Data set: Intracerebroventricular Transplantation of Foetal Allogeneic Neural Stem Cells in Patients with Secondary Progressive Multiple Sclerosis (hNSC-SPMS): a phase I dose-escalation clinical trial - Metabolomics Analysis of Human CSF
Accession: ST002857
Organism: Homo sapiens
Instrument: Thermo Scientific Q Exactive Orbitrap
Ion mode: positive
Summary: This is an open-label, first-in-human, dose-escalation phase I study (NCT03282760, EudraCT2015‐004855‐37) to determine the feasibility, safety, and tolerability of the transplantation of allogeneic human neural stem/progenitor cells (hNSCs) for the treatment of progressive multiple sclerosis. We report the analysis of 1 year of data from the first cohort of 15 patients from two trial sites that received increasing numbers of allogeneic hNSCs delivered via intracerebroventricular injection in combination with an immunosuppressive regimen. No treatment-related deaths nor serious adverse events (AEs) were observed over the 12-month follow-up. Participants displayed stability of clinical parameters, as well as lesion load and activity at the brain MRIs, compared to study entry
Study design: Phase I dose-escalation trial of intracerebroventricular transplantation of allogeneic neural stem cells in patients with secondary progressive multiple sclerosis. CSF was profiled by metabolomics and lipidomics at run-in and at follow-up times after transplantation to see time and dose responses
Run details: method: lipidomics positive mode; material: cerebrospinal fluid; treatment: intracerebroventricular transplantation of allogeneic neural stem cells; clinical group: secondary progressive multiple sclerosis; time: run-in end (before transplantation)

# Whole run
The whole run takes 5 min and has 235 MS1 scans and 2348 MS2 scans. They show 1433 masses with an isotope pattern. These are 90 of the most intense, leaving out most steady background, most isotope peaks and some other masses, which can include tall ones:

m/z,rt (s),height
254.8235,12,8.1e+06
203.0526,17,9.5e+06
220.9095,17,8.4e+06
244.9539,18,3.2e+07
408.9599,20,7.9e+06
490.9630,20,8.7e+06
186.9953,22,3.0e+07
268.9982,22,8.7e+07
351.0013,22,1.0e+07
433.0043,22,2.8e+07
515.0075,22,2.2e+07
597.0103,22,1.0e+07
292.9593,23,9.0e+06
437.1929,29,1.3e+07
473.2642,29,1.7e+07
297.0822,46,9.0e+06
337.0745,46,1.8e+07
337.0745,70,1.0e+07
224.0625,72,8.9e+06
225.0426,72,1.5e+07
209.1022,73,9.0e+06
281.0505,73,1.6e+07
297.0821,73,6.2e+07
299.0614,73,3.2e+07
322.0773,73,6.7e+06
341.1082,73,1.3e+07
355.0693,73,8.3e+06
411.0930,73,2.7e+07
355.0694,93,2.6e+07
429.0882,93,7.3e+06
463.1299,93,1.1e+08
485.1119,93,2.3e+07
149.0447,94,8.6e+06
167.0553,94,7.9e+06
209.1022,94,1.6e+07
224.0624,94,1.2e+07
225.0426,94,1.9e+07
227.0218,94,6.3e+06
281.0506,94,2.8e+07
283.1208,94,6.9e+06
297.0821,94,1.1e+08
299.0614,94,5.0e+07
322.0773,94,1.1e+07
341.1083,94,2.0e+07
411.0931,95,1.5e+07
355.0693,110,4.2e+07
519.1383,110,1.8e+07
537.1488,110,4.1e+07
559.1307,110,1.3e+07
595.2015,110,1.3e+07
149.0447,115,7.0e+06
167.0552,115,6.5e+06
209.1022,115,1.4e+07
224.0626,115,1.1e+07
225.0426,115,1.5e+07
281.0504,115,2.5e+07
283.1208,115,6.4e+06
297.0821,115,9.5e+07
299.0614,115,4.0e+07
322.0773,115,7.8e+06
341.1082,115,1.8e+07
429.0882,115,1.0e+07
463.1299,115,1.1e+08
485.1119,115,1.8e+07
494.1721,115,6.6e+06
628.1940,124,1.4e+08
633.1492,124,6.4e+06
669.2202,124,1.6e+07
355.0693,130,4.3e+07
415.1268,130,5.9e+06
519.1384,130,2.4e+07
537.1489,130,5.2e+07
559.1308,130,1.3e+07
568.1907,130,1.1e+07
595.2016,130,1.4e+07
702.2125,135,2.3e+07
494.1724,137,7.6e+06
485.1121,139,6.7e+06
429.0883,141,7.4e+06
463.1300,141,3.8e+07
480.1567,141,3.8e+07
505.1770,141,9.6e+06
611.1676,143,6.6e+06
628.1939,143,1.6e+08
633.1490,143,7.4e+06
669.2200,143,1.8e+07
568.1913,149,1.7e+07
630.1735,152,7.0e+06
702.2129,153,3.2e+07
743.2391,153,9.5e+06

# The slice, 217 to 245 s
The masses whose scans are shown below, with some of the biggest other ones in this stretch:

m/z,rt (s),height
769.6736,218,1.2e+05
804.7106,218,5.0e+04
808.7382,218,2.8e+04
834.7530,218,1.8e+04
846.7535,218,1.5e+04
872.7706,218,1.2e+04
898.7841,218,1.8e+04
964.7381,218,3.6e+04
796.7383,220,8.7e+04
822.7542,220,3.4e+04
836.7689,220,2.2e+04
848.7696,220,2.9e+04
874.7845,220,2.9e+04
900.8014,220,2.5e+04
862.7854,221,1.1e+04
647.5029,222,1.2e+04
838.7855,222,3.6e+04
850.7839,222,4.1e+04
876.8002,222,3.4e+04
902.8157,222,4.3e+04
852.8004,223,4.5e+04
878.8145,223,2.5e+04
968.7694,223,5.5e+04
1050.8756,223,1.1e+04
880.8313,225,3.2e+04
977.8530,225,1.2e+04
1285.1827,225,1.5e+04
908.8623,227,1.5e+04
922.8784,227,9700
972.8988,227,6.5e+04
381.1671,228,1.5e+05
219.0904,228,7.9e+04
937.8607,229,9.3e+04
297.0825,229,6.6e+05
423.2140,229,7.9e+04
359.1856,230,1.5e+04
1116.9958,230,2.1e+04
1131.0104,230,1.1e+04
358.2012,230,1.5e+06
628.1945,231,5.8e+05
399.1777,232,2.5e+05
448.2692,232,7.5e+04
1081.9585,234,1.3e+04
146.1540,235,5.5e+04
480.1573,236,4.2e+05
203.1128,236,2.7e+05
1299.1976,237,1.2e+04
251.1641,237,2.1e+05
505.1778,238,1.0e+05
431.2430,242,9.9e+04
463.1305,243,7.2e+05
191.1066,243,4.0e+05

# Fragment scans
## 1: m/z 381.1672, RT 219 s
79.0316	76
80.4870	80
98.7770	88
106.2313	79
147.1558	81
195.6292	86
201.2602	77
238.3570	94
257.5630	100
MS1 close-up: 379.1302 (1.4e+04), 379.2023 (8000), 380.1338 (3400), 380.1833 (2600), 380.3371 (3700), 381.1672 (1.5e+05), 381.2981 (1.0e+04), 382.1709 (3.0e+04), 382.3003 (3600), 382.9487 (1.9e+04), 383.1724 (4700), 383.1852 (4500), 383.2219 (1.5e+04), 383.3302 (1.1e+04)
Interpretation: Ion formula C21H26NaO5+; adduct and structure open. Another ion of the same compound would help confirm this. Much of the strong signal is not assigned to this ion.

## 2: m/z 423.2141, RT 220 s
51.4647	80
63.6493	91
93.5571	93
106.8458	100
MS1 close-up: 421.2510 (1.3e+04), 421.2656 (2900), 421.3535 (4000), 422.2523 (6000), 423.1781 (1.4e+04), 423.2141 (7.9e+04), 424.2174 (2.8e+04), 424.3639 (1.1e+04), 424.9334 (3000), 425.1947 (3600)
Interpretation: Ion formula C24H32NaO5+; adduct and structure open. Another ion of the same compound would help confirm this. Much of the strong signal is not assigned to this ion.

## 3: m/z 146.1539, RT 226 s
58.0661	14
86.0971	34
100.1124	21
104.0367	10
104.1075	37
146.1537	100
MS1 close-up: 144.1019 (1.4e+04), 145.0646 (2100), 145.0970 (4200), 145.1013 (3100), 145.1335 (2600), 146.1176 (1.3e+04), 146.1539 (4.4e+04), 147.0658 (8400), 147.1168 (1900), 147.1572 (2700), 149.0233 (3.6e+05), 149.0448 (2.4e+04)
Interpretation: Likely formula C8H19NO ([M+H]+, ion C8H20NO+). Confidence 0.89. Class: Organonitrogen compounds.
Structure candidates for C8H19NO [M+H]+, most likely first:
- N-ethyl-N-propylpropan-1-amine oxide, CCC[N+]([O-])(CC)CCC: 0.31
- CCCC[N+](C)([O-])CCC (in silico): 0.06
- something else: 0.63
Peak assignments:
- m/z 146.1537 precursor
- m/z 104.1075 C5H14NO+ (loss of C3H6)
- m/z 100.1124 C6H14N+ (loss of C2H6O)
- m/z 86.0971 C5H12N+ (loss of C3H8O)
- m/z 58.0661 C3H8N+ (loss of C5H12O)

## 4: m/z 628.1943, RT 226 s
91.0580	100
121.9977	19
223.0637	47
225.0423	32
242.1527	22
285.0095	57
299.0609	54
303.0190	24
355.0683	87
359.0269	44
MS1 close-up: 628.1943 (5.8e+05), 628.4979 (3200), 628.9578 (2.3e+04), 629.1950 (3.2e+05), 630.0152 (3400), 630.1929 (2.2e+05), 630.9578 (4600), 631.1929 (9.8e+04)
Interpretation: Reads as siloxane background ion. Confidence 0.95.

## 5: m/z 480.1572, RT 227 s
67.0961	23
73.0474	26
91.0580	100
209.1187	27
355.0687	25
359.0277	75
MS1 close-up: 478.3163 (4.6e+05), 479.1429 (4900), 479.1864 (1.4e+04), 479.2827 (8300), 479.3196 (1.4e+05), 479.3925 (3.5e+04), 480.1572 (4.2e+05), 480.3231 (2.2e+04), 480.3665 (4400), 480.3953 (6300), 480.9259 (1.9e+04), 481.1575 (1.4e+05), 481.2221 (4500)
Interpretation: Reads as siloxane background ion. Confidence 0.95.

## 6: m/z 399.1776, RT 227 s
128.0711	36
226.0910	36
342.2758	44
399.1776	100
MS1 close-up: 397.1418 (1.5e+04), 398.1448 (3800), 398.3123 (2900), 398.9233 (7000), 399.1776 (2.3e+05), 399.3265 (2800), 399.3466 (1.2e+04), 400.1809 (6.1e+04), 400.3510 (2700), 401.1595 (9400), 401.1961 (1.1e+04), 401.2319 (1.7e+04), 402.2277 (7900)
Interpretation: Tentative composition C21H28NaO6+. Another ion of the same compound would help confirm this. Much of the strong signal is not assigned to this ion.

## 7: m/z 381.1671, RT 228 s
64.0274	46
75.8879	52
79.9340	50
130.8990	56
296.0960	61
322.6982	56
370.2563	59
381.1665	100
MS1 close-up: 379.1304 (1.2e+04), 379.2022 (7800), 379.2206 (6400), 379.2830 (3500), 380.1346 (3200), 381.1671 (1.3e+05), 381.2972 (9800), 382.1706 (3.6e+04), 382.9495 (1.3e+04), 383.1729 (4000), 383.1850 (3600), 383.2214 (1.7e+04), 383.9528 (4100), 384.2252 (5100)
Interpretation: Ion formula C21H26NaO5+; adduct and structure open. Another ion of the same compound would help confirm this. Much of the strong signal is not assigned to this ion.

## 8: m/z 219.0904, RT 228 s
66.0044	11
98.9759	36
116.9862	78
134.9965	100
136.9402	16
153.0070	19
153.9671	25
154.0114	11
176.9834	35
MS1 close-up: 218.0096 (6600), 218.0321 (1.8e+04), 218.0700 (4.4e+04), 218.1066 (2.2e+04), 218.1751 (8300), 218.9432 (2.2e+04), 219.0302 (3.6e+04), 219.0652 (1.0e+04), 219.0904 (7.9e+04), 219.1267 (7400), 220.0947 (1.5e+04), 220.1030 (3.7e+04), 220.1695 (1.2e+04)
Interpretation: Likely calcium adduct ion: CaC8H19O4+. Confidence 0.91. The spectrum may be mixed.

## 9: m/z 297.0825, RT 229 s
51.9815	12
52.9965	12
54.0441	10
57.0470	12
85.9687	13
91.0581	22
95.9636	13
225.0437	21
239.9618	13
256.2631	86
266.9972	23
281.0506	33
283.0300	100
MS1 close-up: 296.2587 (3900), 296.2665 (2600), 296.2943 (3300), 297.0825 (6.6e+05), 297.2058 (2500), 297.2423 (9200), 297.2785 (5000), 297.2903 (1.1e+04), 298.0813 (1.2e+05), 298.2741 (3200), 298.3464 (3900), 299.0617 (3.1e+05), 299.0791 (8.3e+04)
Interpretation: Reads as metal adduct ion. Confidence 0.76.

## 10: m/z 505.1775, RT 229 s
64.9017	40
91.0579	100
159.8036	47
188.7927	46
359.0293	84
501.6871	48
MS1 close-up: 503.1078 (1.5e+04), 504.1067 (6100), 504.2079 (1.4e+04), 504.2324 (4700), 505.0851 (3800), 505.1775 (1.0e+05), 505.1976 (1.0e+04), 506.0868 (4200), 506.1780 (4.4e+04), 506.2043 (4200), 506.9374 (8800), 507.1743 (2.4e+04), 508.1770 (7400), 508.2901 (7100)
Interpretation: Reads as siloxane background ion. A better scan would help confirm this. Confidence 0.93.

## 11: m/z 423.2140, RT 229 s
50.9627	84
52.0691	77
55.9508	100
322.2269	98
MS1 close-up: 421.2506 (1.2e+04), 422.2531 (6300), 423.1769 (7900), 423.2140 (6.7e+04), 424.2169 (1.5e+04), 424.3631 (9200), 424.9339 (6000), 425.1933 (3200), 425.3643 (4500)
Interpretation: Ion formula C24H32NaO5+; adduct and structure open. Another ion of the same compound would help confirm this. Much of the strong signal is not assigned to this ion.

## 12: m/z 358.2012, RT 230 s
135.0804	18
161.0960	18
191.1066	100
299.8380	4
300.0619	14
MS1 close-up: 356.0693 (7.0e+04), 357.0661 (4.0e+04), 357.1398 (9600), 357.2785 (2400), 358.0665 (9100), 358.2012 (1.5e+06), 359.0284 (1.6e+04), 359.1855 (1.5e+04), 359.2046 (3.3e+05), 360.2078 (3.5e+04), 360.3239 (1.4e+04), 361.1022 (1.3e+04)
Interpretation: [M+NH4]+ of C21H24O4, probably Bisphenol A diglycidyl ether, CC(C)(c1ccc(OCC2CO2)cc1)c1ccc(OCC2CO2)cc1. Confidence 0.89. Class: Benzene and substituted derivatives.
Structure candidates for C21H24O4 [M+NH4]+, most likely first:
- Bisphenol A diglycidyl ether, CC(C)(c1ccc(OCC2CO2)cc1)c1ccc(OCC2CO2)cc1: 0.89
- something else: 0.11
Peak assignments:
- m/z 191.1066 C12H15O2+ (loss of C9H13NO2)
- m/z 161.0960 C11H13O+ (loss of C10H15NO3)
- m/z 135.0804 C9H11O+

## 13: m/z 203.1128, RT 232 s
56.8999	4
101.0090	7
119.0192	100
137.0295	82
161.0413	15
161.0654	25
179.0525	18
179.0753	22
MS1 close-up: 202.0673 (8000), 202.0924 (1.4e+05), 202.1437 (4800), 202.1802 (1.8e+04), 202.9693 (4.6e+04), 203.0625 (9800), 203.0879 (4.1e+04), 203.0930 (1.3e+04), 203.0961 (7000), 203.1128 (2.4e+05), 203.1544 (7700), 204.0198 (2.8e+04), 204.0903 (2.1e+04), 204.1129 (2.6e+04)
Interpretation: Likely magnesium adduct ion: MgC8H19O4+. Confidence 0.80.

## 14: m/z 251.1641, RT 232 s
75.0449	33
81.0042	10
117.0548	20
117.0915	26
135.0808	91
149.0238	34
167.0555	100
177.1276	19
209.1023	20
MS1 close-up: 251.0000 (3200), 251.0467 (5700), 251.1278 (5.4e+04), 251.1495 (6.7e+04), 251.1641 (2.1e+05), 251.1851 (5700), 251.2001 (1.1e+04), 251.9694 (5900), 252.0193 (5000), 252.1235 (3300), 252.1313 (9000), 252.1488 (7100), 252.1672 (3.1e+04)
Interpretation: Tentative composition C15H23O3+. Confidence 0.76.
Peak assignments:
- m/z 177.1276 C12H17O+ (loss of C3H6O2)
- m/z 135.0808 C9H11O+ (loss of C6H12O2)
- m/z 117.0915 C6H13O2+ (loss of C9H10O)
- m/z 117.0548 C5H9O3+ (loss of C10H14)
- m/z 75.0449 C3H7O2+ (loss of C12H16O)

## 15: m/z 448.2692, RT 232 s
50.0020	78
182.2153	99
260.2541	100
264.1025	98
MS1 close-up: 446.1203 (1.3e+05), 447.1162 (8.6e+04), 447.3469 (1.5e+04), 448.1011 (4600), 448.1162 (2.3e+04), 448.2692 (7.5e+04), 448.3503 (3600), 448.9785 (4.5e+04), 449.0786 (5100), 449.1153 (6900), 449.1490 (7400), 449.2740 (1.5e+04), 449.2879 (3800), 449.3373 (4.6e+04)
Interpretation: Tentative composition C25H38NO6+. A better scan would help confirm this. Much of the strong signal is not assigned to this ion.

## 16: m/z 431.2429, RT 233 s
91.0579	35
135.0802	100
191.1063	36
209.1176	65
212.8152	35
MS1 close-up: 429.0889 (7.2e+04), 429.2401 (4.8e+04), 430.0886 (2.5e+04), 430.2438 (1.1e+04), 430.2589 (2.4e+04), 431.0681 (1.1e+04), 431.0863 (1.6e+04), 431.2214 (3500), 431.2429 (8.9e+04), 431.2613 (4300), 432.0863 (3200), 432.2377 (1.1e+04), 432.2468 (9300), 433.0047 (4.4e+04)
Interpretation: Likely formula C25H34O6 ([M+H]+, ion C25H35O6+). Confidence 0.72. Class: Benzene and substituted derivatives.
Peak assignments:
- m/z 209.1176 C12H17O3+
- m/z 191.1063 C12H15O2+
- m/z 135.0802 C9H11O+

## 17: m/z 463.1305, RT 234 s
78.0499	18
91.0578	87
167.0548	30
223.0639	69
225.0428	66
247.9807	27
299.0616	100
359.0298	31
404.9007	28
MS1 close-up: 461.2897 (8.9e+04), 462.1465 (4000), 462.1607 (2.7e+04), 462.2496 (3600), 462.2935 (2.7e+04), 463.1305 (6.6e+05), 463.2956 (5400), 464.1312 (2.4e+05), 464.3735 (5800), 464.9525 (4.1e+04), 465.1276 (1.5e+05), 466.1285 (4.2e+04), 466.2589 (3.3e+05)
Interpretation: Reads as siloxane background ion. Confidence 0.90.

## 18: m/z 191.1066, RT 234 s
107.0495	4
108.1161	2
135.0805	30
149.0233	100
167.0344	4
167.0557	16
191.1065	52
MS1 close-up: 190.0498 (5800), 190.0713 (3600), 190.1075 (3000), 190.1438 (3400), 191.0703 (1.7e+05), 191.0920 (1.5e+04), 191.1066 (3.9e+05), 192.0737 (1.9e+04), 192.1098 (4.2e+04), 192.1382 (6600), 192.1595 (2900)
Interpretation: Ion formula C12H15O2+; adduct and structure open. Another ion of the same compound would help confirm this. Much of the strong signal is not assigned to this ion.

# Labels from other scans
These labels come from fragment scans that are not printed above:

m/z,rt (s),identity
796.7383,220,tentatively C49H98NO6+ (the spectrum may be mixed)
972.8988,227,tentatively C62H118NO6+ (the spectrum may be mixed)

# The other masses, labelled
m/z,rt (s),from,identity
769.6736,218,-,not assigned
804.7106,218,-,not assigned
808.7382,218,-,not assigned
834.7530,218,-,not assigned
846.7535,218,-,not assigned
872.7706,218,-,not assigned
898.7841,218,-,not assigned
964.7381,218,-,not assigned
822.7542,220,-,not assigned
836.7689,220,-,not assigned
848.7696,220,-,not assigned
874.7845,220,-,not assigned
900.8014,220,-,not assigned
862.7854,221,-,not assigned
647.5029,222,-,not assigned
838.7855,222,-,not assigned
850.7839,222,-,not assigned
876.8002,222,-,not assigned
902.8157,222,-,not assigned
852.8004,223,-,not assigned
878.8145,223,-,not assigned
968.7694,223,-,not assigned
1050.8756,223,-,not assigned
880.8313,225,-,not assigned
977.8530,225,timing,probably [M+Na]+ of the molecule that gives 972.8988 (tentatively C62H114O6)
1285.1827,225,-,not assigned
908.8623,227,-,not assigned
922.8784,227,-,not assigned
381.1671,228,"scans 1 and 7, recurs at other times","probably C21H26NaO5+ (the spectrum may be mixed) (perhaps background, or a peak's tail)"
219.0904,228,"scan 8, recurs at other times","probably a calcium adduct ion (perhaps background, or a peak's tail)"
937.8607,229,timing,probably [M+H-H2O]+ of the molecule that gives 972.8988 (tentatively C62H114O6)
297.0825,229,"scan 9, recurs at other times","probably a metal adduct ion (perhaps background, or a peak's tail)"
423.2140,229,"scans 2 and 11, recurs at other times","probably C24H32NaO5+ (the spectrum may be mixed) (perhaps background, or a peak's tail)"
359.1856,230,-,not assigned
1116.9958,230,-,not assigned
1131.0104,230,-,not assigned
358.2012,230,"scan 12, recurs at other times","likely Bisphenol A diglycidyl ether, C21H24O4 [M+NH4]+, usually a lab contaminant (perhaps background, or a peak's tail)"
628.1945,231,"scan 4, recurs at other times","probably a siloxane background ion (perhaps background, or a peak's tail)"
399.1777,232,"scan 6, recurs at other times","tentatively C21H28NaO6+ (the spectrum may be mixed) (perhaps background, or a peak's tail)"
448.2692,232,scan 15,tentatively C25H38NO6+ (the spectrum may be mixed)
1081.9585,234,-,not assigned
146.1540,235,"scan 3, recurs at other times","probably C8H19NO [M+H]+ (perhaps background, or a peak's tail)"
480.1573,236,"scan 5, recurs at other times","probably a siloxane background ion (perhaps background, or a peak's tail)"
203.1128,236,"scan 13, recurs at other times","probably a magnesium adduct ion (perhaps background, or a peak's tail)"
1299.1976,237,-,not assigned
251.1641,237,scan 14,tentatively C15H23O3+
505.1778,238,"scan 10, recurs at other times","probably a siloxane background ion (perhaps background, or a peak's tail)"
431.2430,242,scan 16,probably C25H34O6 [M+H]+
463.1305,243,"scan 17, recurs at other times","probably a siloxane background ion (perhaps background, or a peak's tail)"
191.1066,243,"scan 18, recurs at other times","probably C12H15O2+ (the spectrum may be mixed) (perhaps background, or a peak's tail)"

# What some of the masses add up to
- At 227 s, 3 masses probably come from one molecule, C62H114O6: 972.8988 [M+NH4]+, 977.8530 [M+Na]+ and 937.8607 [M+H-H2O]+.